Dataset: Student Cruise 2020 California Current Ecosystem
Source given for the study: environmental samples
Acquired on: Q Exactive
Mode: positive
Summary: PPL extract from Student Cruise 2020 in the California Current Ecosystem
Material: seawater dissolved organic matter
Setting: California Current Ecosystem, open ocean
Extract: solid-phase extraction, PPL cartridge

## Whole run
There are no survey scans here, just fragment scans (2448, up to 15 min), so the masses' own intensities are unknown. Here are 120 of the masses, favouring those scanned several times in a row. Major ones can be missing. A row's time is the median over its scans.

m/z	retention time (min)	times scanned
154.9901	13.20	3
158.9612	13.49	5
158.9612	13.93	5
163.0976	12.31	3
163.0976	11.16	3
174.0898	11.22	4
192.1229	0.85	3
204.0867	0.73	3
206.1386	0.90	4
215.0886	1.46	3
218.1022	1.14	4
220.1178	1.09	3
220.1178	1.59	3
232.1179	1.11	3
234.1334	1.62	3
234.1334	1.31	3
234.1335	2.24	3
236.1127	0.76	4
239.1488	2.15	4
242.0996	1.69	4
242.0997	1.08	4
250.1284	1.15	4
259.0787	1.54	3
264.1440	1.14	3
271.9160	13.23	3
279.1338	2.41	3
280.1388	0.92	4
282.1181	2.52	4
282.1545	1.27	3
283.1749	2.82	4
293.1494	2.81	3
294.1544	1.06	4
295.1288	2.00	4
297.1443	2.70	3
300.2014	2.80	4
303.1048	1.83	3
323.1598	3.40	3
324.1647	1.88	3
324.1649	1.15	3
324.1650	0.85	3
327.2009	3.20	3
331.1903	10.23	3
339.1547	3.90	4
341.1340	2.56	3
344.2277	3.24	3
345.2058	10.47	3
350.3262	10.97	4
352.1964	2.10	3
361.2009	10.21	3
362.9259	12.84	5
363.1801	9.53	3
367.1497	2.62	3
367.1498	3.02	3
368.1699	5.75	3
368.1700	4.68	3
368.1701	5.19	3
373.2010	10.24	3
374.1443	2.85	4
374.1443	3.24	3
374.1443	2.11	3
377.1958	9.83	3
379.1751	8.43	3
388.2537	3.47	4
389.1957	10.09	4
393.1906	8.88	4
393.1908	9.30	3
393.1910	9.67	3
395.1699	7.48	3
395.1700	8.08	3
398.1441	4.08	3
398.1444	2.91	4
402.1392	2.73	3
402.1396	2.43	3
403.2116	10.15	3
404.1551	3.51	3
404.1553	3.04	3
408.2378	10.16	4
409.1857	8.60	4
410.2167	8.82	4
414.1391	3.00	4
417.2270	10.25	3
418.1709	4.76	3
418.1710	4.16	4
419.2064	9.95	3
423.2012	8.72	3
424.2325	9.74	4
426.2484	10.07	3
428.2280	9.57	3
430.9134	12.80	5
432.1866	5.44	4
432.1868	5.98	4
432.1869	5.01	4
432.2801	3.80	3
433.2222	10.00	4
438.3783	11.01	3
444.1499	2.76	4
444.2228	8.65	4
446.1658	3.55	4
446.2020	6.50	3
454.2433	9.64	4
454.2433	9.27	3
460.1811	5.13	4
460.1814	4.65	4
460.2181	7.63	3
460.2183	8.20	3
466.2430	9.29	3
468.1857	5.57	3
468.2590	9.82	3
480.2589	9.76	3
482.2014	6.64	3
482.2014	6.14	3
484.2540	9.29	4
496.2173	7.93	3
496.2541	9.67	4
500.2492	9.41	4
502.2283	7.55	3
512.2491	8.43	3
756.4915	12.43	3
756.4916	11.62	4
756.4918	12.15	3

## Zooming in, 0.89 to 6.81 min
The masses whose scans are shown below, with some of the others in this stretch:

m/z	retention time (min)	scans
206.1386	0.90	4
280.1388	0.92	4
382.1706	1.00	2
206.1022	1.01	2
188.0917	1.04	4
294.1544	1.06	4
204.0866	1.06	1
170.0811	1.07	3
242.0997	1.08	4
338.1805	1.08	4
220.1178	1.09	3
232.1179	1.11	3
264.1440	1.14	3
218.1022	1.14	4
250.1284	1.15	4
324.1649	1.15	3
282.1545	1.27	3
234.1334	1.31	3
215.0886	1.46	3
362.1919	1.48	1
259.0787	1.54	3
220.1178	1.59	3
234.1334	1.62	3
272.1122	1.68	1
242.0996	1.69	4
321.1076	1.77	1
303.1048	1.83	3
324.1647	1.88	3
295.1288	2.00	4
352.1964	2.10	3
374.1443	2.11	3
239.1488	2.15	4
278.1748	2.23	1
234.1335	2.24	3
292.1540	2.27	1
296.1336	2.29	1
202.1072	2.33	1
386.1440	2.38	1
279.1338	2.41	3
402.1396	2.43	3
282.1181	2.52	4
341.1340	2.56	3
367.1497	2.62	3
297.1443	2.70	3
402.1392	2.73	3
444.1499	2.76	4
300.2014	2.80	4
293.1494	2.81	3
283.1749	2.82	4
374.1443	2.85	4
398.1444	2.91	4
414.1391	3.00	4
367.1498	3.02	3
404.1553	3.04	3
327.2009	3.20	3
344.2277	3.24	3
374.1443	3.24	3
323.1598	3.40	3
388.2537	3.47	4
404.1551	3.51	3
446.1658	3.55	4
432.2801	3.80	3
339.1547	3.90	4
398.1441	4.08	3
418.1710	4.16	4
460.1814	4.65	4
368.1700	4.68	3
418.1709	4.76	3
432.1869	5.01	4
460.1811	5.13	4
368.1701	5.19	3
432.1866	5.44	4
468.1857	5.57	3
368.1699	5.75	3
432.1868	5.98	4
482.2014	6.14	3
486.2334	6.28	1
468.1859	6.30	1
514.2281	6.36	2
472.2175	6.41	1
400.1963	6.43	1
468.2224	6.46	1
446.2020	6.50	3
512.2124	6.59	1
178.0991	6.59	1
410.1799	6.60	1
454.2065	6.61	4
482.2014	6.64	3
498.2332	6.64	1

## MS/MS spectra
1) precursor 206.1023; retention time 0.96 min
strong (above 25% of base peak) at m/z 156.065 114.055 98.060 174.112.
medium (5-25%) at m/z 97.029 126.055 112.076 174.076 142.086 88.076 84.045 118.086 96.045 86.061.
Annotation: Ion formula C8H16NO5+; adduct and structure open. Estimated probability 1.00.
Assigned peaks:
  m/z 84.045 C4H6NO+
  m/z 86.061 C4H8NO+
  m/z 88.076 C4H10NO+
  m/z 96.045 C5H6NO+
  m/z 97.029 C5H5O2+
  m/z 98.060 C5H8NO+
  m/z 112.076 C6H10NO+ (C2H6O4 lost)
  m/z 114.055 C5H8NO2+ (C3H8O3 lost)
  m/z 118.086 C5H12NO2+ (C3H4O3 lost)
  m/z 126.055 C6H8NO2+
  m/z 142.086 C7H12NO2+ (CH2O2 + H2O lost)
  m/z 156.065 C7H10NO3+
  m/z 174.076 C7H12NO4+ (CH4O lost)

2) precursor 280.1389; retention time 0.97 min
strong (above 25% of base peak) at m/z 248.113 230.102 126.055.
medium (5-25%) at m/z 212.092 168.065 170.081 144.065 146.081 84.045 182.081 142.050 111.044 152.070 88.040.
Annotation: Likely formula C11H21NO7 ([M+H]+, ion C11H22NO7+). Estimated probability 0.97. Class: Organooxygen compounds.
Assigned peaks:
  m/z 84.045 C4H6NO+
  m/z 88.040 C3H6NO2+
  m/z 111.044 C6H7O2+
  m/z 126.055 C6H8NO2+
  m/z 142.050 C6H8NO3+
  m/z 144.065 C6H10NO3+
  m/z 146.081 C6H12NO3+
  m/z 152.070 C8H10NO2+
  m/z 168.065 C8H10NO3+
  m/z 170.081 C8H12NO3+
  m/z 182.081 C9H12NO3+
  m/z 212.092 C10H14NO4+
  m/z 230.102 C10H16NO5+
  m/z 248.113 C10H18NO6+ (CH4O lost)

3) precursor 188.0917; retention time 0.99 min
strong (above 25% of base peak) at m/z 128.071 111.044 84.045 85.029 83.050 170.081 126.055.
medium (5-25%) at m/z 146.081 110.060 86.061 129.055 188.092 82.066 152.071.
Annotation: Ion formula C8H14NO4+; adduct and structure open. Estimated probability 1.00. Class: Organooxygen compounds. May be an in-source fragment.
Assigned peaks:
  m/z 82.066 C5H8N+
  m/z 83.050 C5H7O+
  m/z 84.045 C4H6NO+
  m/z 85.029 C4H5O2+
  m/z 86.061 C4H8NO+
  m/z 110.060 C6H8NO+ (C2H6O3 lost)
  m/z 111.044 C6H7O2+ (C2H7NO2 lost)
  m/z 126.055 C6H8NO2+ (C2H6O2 lost)
  m/z 128.071 C6H10NO2+ (C2H4O2 lost)
  m/z 129.055 C6H9O3+ (C2H5NO lost)
  m/z 146.081 C6H12NO3+ (C2H2O lost)
  m/z 152.071 C8H10NO2+ (2 H2O lost)
  m/z 170.081 C8H12NO3+ (H2O lost)
  m/z 188.092 precursor

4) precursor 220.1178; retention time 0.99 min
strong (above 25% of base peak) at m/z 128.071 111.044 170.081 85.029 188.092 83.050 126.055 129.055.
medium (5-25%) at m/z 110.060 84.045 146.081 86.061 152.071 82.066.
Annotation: Likely formula C9H17NO5 ([M+H]+, ion C9H18NO5+). Estimated probability 0.99. Class: Organooxygen compounds.
Assigned peaks:
  m/z 82.066 C5H8N+
  m/z 83.050 C5H7O+
  m/z 84.045 C4H6NO+
  m/z 85.029 C4H5O2+
  m/z 86.061 C4H8NO+
  m/z 110.060 C6H8NO+
  m/z 111.044 C6H7O2+
  m/z 126.055 C6H8NO2+
  m/z 128.071 C6H10NO2+ (C3H8O3 lost)
  m/z 129.055 C6H9O3+ (C3H9NO2 lost)
  m/z 146.081 C6H12NO3+ (C3H6O2 lost)
  m/z 152.071 C8H10NO2+
  m/z 170.081 C8H12NO3+
  m/z 188.092 C8H14NO4+ (CH4O lost)

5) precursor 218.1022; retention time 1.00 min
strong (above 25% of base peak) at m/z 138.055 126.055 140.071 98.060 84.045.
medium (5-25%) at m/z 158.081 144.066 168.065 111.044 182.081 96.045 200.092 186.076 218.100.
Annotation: Ion formula C9H16NO5+; adduct and structure open. Estimated probability 1.00.
Assigned peaks:
  m/z 84.045 C4H6NO+
  m/z 96.045 C5H6NO+
  m/z 98.060 C5H8NO+
  m/z 111.044 C6H7O2+
  m/z 126.055 C6H8NO2+ (C3H8O3 lost)
  m/z 138.055 C7H8NO2+
  m/z 140.071 C7H10NO2+ (C2H6O3 lost)
  m/z 144.066 C6H10NO3+ (C3H6O2 lost)
  m/z 158.081 C7H12NO3+ (C2H4O2 lost)
  m/z 168.065 C8H10NO3+
  m/z 182.081 C9H12NO3+ (2 H2O lost)
  m/z 186.076 C8H12NO4+ (CH4O lost)
  m/z 200.092 C9H14NO4+ (H2O lost)
  m/z 218.100 precursor

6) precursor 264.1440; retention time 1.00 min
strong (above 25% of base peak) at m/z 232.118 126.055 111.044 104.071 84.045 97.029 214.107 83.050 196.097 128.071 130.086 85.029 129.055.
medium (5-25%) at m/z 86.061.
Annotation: Likely formula C11H21NO6 ([M+H]+, ion C11H22NO6+). Estimated probability 0.95. Class: Organooxygen compounds.
Assigned peaks:
  m/z 83.050 C5H7O+
  m/z 84.045 C4H6NO+
  m/z 85.029 C4H5O2+
  m/z 86.061 C4H8NO+
  m/z 97.029 C5H5O2+
  m/z 104.071 C4H10NO2+
  m/z 111.044 C6H7O2+
  m/z 126.055 C6H8NO2+
  m/z 128.071 C6H10NO2+
  m/z 129.055 C6H9O3+
  m/z 130.086 C6H12NO2+
  m/z 196.097 C10H14NO3+
  m/z 214.107 C10H16NO4+
  m/z 232.118 C10H18NO5+ (CH4O lost)

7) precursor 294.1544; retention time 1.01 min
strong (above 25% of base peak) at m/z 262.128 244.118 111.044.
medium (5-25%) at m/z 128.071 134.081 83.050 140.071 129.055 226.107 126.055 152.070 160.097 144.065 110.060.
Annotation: Likely formula C12H23NO7 ([M+H]+, ion C12H24NO7+). Estimated probability 0.98. Class: Organooxygen compounds.
Assigned peaks:
  m/z 83.050 C5H7O+
  m/z 110.060 C6H8NO+
  m/z 111.044 C6H7O2+
  m/z 126.055 C6H8NO2+
  m/z 128.071 C6H10NO2+
  m/z 129.055 C6H9O3+
  m/z 134.081 C5H12NO3+
  m/z 140.071 C7H10NO2+
  m/z 144.065 C6H10NO3+
  m/z 152.070 C8H10NO2+
  m/z 160.097 C7H14NO3+
  m/z 226.107 C11H16NO4+
  m/z 244.118 C11H18NO5+
  m/z 262.128 C11H20NO6+ (CH4O lost)

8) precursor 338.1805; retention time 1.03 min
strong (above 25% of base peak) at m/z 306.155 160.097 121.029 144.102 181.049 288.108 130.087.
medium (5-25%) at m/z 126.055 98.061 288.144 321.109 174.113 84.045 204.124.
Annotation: Likely formula C14H27NO8 ([M+H]+, ion C14H28NO8+). Estimated probability 0.96.
Assigned peaks:
  m/z 84.045 C4H6NO+
  m/z 98.061 C5H8NO+
  m/z 121.029 C7H5O2+
  m/z 126.055 C6H8NO2+
  m/z 130.087 C6H12NO2+
  m/z 144.102 C7H14NO2+
  m/z 160.097 C7H14NO3+
  m/z 174.113 C8H16NO3+
  m/z 181.049 C9H9O4+
  m/z 204.124 C9H18NO4+
  m/z 288.144 C13H22NO6+
  m/z 306.155 C13H24NO7+ (CH4O lost)

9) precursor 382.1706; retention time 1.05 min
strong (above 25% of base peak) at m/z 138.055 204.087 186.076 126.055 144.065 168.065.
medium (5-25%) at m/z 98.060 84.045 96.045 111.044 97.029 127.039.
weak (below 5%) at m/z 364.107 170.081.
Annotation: Likely formula C15H27NO10 ([M+H]+, ion C15H28NO10+). Estimated probability 0.99. Class: Organooxygen compounds.
Assigned peaks:
  m/z 84.045 C4H6NO+
  m/z 96.045 C5H6NO+
  m/z 97.029 C5H5O2+
  m/z 98.060 C5H8NO+
  m/z 111.044 C6H7O2+
  m/z 126.055 C6H8NO2+
  m/z 127.039 C6H7O3+
  m/z 138.055 C7H8NO2+
  m/z 144.065 C6H10NO3+
  m/z 168.065 C8H10NO3+
  m/z 186.076 C8H12NO4+
  m/z 204.087 C8H14NO5+

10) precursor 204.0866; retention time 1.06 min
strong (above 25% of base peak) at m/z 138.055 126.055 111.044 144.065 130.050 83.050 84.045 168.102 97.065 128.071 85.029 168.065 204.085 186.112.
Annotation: Ion formula C8H14NO5+; adduct and structure open. Estimated probability 1.00.
Assigned peaks:
  m/z 83.050 C5H7O+
  m/z 84.045 C4H6NO+
  m/z 85.029 C4H5O2+
  m/z 97.065 C6H9O+
  m/z 111.044 C6H7O2+ (C2H7NO3 lost)
  m/z 126.055 C6H8NO2+ (C2H6O3 lost)
  m/z 128.071 C6H10NO2+ (C2H4O3 lost)
  m/z 130.050 C5H8NO3+ (C3H6O2 lost)
  m/z 138.055 C7H8NO2+
  m/z 144.065 C6H10NO3+ (C2H4O2 lost)
  m/z 168.065 C8H10NO3+ (2 H2O lost)
  m/z 204.085 precursor

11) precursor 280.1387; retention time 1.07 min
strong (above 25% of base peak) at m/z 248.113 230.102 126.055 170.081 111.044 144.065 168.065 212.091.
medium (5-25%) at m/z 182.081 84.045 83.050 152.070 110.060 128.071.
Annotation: Likely formula C11H21NO7 ([M+H]+, ion C11H22NO7+). Estimated probability 0.95.
Assigned peaks:
  m/z 83.050 C5H7O+
  m/z 84.045 C4H6NO+
  m/z 110.060 C6H8NO+
  m/z 111.044 C6H7O2+
  m/z 126.055 C6H8NO2+
  m/z 128.071 C6H10NO2+
  m/z 144.065 C6H10NO3+
  m/z 152.070 C8H10NO2+
  m/z 168.065 C8H10NO3+
  m/z 170.081 C8H12NO3+
  m/z 182.081 C9H12NO3+
  m/z 230.102 C10H16NO5+
  m/z 248.113 C10H18NO6+ (CH4O lost)

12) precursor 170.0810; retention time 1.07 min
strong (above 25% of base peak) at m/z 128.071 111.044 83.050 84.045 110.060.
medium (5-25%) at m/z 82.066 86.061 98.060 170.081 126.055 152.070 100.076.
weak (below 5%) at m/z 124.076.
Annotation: Ion formula C8H12NO3+; adduct and structure open. May be an in-source fragment. Estimated probability 1.00.
Assigned peaks:
  m/z 82.066 C5H8N+ (C3H4O3 lost)
  m/z 83.050 C5H7O+ (C3H5NO2 lost)
  m/z 84.045 C4H6NO+ (C4H6O2 lost)
  m/z 86.061 C4H8NO+ (C4H4O2 lost)
  m/z 98.060 C5H8NO+ (C3H4O2 lost)
  m/z 100.076 C5H10NO+ (C3H2O2 lost)
  m/z 110.060 C6H8NO+ (C2H4O2 lost)
  m/z 111.044 C6H7O2+ (C2H5NO lost)
  m/z 124.076 C7H10NO+ (CH2O2 lost)
  m/z 126.055 C6H8NO2+ (C2H4O lost)
  m/z 128.071 C6H10NO2+ (C2H2O lost)
  m/z 152.070 C8H10NO2+ (H2O lost)
  m/z 170.081 precursor

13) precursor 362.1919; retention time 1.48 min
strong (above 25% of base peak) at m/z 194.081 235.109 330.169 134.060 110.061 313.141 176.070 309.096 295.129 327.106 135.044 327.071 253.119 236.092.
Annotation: Small ions: 134.060 C8H8NO+, 110.061 C6H8NO+.

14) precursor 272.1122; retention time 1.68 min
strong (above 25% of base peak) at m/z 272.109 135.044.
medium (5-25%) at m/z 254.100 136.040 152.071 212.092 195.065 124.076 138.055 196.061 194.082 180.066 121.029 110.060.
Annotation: Mass differences fit C2H4O2 to 212.092, C6H10O5 to 110.060. Small ions: 152.071 C8H10NO2+, 124.076 C7H10NO+, 110.060 C6H8NO+.

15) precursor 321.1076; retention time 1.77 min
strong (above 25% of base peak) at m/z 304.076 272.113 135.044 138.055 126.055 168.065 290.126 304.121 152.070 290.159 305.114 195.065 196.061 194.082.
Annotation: Small ions: 138.055 C7H8NO2+, 126.055 C6H8NO2+.

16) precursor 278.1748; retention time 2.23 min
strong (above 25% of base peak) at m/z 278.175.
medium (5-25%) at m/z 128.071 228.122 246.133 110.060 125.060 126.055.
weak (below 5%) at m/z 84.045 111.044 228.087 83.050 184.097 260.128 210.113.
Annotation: Ion formula C16H24NO3+; adduct and structure open. Estimated probability 0.99.
Assigned peaks:
  m/z 83.050 C5H7O+
  m/z 84.045 C4H6NO+
  m/z 110.060 C6H8NO+
  m/z 111.044 C6H7O2+
  m/z 125.060 C7H9O2+
  m/z 126.055 C6H8NO2+
  m/z 128.071 C6H10NO2+
  m/z 184.097 C9H14NO3+ (C7H10 lost)
  m/z 210.113 C11H16NO3+ (C5H8 lost)
  m/z 278.175 precursor

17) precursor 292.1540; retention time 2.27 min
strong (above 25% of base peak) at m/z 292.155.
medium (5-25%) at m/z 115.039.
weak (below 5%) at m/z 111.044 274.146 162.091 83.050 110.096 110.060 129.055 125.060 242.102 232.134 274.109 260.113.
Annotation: Ion formula C16H22NO4+; adduct and structure open. Estimated probability 0.99.
Assigned peaks:
  m/z 83.050 C5H7O+
  m/z 110.060 C6H8NO+
  m/z 110.096 C7H12N+
  m/z 111.044 C6H7O2+
  m/z 115.039 C5H7O3+
  m/z 125.060 C7H9O2+
  m/z 129.055 C6H9O3+
  m/z 162.091 C10H12NO+
  m/z 232.134 C14H18NO2+ (C2H4O2 lost)
  m/z 292.155 precursor

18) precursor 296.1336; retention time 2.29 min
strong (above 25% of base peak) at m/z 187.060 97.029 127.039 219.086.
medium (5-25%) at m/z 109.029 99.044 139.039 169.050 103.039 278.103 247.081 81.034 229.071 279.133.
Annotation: Likely formula C11H18O8 ([M+NH4]+, ion C11H22NO8+). Estimated probability 0.98.
Assigned peaks:
  m/z 81.034 C5H5O+
  m/z 97.029 C5H5O2+
  m/z 99.044 C5H7O2+
  m/z 103.039 C4H7O3+
  m/z 109.029 C6H5O2+
  m/z 127.039 C6H7O3+
  m/z 139.039 C7H7O3+
  m/z 169.050 C8H9O4+
  m/z 187.060 C8H11O5+
  m/z 219.086 C9H15O6+ (C2H7NO2 lost)
  m/z 229.071 C10H13O6+
  m/z 247.081 C10H15O7+

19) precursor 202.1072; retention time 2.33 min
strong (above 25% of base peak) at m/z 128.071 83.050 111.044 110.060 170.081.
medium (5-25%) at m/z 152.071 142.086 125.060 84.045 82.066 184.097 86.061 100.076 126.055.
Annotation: Ion formula C9H16NO4+; adduct and structure open. May be an in-source fragment. Estimated probability 1.00.
Assigned peaks:
  m/z 82.066 C5H8N+
  m/z 83.050 C5H7O+
  m/z 84.045 C4H6NO+
  m/z 86.061 C4H8NO+
  m/z 100.076 C5H10NO+
  m/z 110.060 C6H8NO+ (C3H8O3 lost)
  m/z 111.044 C6H7O2+ (C3H9NO2 lost)
  m/z 125.060 C7H9O2+ (C2H7NO2 lost)
  m/z 126.055 C6H8NO2+ (C3H8O2 lost)
  m/z 128.071 C6H10NO2+ (C3H6O2 lost)
  m/z 142.086 C7H12NO2+ (C2H4O2 lost)
  m/z 152.071 C8H10NO2+
  m/z 170.081 C8H12NO3+ (CH4O lost)
  m/z 184.097 C9H14NO3+ (H2O lost)

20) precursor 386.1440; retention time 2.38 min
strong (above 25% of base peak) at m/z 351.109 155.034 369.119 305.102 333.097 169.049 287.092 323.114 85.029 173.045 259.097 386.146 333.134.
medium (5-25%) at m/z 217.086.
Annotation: Likely formula C17H20O9 ([M+NH4]+, ion C17H24NO9+). Estimated probability 0.94.
Assigned peaks:
  m/z 85.029 C4H5O2+
  m/z 155.034 C7H7O4+
  m/z 169.049 C8H9O4+
  m/z 173.045 C7H9O5+
  m/z 217.086 C13H13O3+
  m/z 259.097 C15H15O4+
  m/z 287.092 C16H15O5+
  m/z 305.102 C16H17O6+
  m/z 323.114 C16H19O7+ (CH5NO2 lost)
  m/z 333.097 C17H17O7+ (2 H2O + NH3 lost)
  m/z 351.109 C17H19O8+ (H2O + NH3 lost)
  m/z 369.119 C17H21O9+ (NH3 lost)
  m/z 386.146 precursor

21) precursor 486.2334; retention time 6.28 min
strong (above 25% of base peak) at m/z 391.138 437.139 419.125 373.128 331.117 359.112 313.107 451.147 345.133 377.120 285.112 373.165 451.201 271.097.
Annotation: Likely calcium adduct ion: CaC18H39N4O7Na+. Estimated probability 0.67.

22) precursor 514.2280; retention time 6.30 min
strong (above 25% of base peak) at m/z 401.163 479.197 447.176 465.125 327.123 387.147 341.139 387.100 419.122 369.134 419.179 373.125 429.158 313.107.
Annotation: Ion formula C24H36NO11+; adduct and structure open. This scan alone may not settle the call.

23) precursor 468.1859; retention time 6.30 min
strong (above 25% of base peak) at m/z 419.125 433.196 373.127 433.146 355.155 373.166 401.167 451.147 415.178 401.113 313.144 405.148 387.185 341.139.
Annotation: Likely formula C22H26O10 ([M+NH4]+, ion C22H30NO10+).

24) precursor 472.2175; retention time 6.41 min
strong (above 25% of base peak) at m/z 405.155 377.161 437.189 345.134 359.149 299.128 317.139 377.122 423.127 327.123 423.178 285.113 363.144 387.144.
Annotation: Likely formula C22H30O10 ([M+NH4]+, ion C22H34NO10+).

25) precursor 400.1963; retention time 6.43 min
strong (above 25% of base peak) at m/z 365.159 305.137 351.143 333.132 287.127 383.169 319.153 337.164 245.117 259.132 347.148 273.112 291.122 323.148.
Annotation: Likely formula C19H26O8 ([M+NH4]+, ion C19H30NO8+).

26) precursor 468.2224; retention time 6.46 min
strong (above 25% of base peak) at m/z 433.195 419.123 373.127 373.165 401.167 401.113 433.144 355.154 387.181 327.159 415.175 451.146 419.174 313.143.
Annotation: Ion formula C23H34NO9+; adduct and structure open. Some main peaks are unassigned, so the spectrum may be mixed.

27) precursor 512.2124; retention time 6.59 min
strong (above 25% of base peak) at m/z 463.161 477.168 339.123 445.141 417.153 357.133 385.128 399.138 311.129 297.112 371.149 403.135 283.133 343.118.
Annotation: Ion formula probably C24H34NO11+.

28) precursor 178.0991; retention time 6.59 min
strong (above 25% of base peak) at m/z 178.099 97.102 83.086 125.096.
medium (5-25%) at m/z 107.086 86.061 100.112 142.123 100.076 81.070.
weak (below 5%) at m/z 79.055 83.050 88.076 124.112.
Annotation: [M+H]+ of C8H16ClNO; best candidate, uncertain: 8-chlorooctanamide, NC(=O)CCCCCCCCl. Estimated probability 0.64.
Assigned peaks:
  m/z 79.055 C6H7+
  m/z 81.070 C6H9+
  m/z 83.086 C6H11+ (C2H6ClNO lost)
  m/z 86.061 C4H8NO+ (C4H9Cl lost)
  m/z 97.102 C7H13+ (CH4ClNO lost)
  m/z 100.076 C5H10NO+ (C3H7Cl lost)
  m/z 100.112 C6H14N+ (C2H3ClO lost)
  m/z 142.123 C8H16NO+ (HCl lost)
  m/z 178.099 precursor
Possible structures for C8H16ClNO [M+H]+ (probability):
  64% 8-chlorooctanamide, NC(=O)CCCCCCCCl
  36% not listed

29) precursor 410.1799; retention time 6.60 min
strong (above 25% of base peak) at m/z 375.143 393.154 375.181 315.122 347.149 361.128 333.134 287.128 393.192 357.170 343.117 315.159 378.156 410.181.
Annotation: Ion formula C20H28NO8+; adduct and structure open. Estimated probability 0.99.
Assigned peaks:
  m/z 287.128 C17H19O4+
  m/z 315.159 C19H23O4+ (CH5NO4 lost)
  m/z 333.134 C18H21O6+ (C2H7NO2 lost)
  m/z 361.128 C19H21O7+
  m/z 378.156 C19H24NO7+ (CH4O lost)
  m/z 410.181 precursor

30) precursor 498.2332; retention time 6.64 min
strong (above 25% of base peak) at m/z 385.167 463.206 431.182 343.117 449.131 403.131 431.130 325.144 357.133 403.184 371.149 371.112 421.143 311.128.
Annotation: Ion formula C24H36NO10+; adduct and structure open. This scan alone may not settle the call. Some main peaks are unassigned, so the spectrum may be mixed.

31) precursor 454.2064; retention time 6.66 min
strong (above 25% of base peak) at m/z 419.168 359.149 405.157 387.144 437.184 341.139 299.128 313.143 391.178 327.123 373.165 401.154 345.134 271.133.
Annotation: Likely formula C22H28O9 ([M+NH4]+, ion C22H32NO9+). Estimated probability 0.99.
Assigned peaks:
  m/z 271.133 C17H19O3+
  m/z 313.143 C19H21O4+
  m/z 327.123 C19H19O5+
  m/z 341.139 C20H21O5+
  m/z 345.134 C19H21O6+
  m/z 359.149 C20H23O6+
  m/z 373.165 C21H25O6+
  m/z 387.144 C21H23O7+

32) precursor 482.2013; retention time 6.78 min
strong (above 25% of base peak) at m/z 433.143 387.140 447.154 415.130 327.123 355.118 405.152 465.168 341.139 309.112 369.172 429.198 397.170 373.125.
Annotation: Ion formula C23H32NO10+; adduct and structure open.

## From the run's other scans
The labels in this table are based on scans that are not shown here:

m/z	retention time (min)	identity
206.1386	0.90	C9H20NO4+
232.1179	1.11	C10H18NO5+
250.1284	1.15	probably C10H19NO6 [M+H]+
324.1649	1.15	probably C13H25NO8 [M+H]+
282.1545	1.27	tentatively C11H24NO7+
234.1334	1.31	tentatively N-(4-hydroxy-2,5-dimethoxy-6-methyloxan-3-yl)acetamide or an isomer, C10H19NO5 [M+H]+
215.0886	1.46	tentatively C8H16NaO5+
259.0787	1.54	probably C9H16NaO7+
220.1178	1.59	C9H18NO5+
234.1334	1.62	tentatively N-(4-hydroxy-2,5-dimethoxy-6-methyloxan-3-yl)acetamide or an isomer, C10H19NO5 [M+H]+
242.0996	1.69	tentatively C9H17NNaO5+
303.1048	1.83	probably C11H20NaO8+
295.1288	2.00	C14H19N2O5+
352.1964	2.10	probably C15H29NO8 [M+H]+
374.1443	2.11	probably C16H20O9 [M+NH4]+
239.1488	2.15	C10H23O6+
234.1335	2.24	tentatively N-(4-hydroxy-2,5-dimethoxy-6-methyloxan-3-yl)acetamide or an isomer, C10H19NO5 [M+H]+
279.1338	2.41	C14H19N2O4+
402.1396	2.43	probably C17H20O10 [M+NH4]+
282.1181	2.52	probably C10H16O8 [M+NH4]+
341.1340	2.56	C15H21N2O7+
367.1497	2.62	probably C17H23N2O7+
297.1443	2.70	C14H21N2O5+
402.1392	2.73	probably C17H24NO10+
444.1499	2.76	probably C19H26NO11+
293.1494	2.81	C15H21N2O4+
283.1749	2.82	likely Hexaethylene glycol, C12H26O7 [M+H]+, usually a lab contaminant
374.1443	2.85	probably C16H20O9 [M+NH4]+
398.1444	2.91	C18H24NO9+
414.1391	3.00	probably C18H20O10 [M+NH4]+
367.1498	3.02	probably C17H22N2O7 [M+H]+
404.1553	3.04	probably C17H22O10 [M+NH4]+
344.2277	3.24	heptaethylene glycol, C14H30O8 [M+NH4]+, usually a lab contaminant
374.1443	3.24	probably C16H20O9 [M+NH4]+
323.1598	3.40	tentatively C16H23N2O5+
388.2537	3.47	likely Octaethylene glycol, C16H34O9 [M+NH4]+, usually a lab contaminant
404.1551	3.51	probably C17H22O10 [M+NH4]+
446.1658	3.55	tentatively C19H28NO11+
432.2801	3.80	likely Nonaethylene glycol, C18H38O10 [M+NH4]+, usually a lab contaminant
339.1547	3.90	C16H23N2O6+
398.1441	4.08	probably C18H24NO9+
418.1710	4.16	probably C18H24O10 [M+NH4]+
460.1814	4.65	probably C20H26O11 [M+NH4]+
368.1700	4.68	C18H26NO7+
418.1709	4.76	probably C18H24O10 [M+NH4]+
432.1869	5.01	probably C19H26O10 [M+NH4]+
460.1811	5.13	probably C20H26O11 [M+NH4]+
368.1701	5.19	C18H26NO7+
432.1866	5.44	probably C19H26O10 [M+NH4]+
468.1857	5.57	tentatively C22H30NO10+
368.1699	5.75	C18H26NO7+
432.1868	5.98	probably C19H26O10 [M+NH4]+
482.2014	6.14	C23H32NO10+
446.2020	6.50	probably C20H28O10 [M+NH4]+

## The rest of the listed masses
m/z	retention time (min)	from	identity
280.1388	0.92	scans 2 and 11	probably C11H21NO7 [M+H]+
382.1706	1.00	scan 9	probably C15H27NO10 [M+H]+
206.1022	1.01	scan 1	C8H16NO5+
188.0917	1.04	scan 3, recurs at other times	C8H14NO4+ (perhaps background, or a peak's tail)
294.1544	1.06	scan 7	probably C12H23NO7 [M+H]+
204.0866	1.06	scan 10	C8H14NO5+
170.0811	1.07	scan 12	C8H12NO3+
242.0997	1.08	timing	probably [M+Na]+ of the molecule that gives 220.1178 (C9H17NO5)
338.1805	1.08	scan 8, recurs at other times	probably C14H27NO8 [M+H]+ (perhaps background, or a peak's tail)
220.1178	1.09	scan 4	probably C9H17NO5 [M+H]+
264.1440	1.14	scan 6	probably C11H21NO6 [M+H]+
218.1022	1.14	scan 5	C9H16NO5+
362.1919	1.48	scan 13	no label
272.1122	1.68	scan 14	no label
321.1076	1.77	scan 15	no label
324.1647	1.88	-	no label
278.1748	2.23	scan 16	C16H24NO3+
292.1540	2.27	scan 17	C16H22NO4+
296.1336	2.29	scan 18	probably C11H18O8 [M+NH4]+
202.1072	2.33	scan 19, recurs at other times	C9H16NO4+ (perhaps background, or a peak's tail)
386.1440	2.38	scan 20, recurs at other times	probably C17H20O9 [M+NH4]+ (perhaps background, or a peak's tail)
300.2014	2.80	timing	probably [M+NH4]+ of the molecule that gives 283.1749 (likely Hexaethylene glycol), usually a lab contaminant
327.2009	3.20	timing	probably [M+H]+ of the molecule that gives 344.2277 (heptaethylene glycol), usually a lab contaminant
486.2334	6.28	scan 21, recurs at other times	probably a calcium adduct ion (perhaps background, or a peak's tail)
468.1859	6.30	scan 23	probably C22H26O10 [M+NH4]+
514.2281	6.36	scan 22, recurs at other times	probably C24H36NO11+ (perhaps background, or a peak's tail)
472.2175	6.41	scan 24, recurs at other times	probably C22H30O10 [M+NH4]+ (perhaps background, or a peak's tail)
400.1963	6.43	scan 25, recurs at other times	probably C19H26O8 [M+NH4]+ (perhaps background, or a peak's tail)
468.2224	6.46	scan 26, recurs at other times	probably C23H34NO9+ (the spectrum may be mixed) (perhaps background, or a peak's tail)
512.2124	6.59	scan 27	tentatively C24H34NO11+
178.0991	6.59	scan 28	tentatively 8-chlorooctanamide, C8H16ClNO [M+H]+
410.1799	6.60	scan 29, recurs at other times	C20H28NO8+ (perhaps background, or a peak's tail)
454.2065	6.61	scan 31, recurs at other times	probably C22H28O9 [M+NH4]+ (perhaps background, or a peak's tail)
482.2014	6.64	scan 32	probably C23H32NO10+
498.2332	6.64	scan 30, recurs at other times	probably C24H36NO10+ (the spectrum may be mixed) (perhaps background, or a peak's tail)

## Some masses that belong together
- At 1.09 min, 2 masses probably come from one molecule, C9H17NO5: 220.1178 [M+H]+ and 242.0997 [M+Na]+.
- At 2.82 min, 2 masses probably come from one molecule, likely Hexaethylene glycol (C12H26O7), usually a lab contaminant: 283.1749 [M+H]+ and 300.2014 [M+NH4]+.
- At 3.24 min, 2 masses probably come from one molecule, heptaethylene glycol (C14H30O8), usually a lab contaminant: 344.2277 [M+NH4]+ and 327.2009 [M+H]+.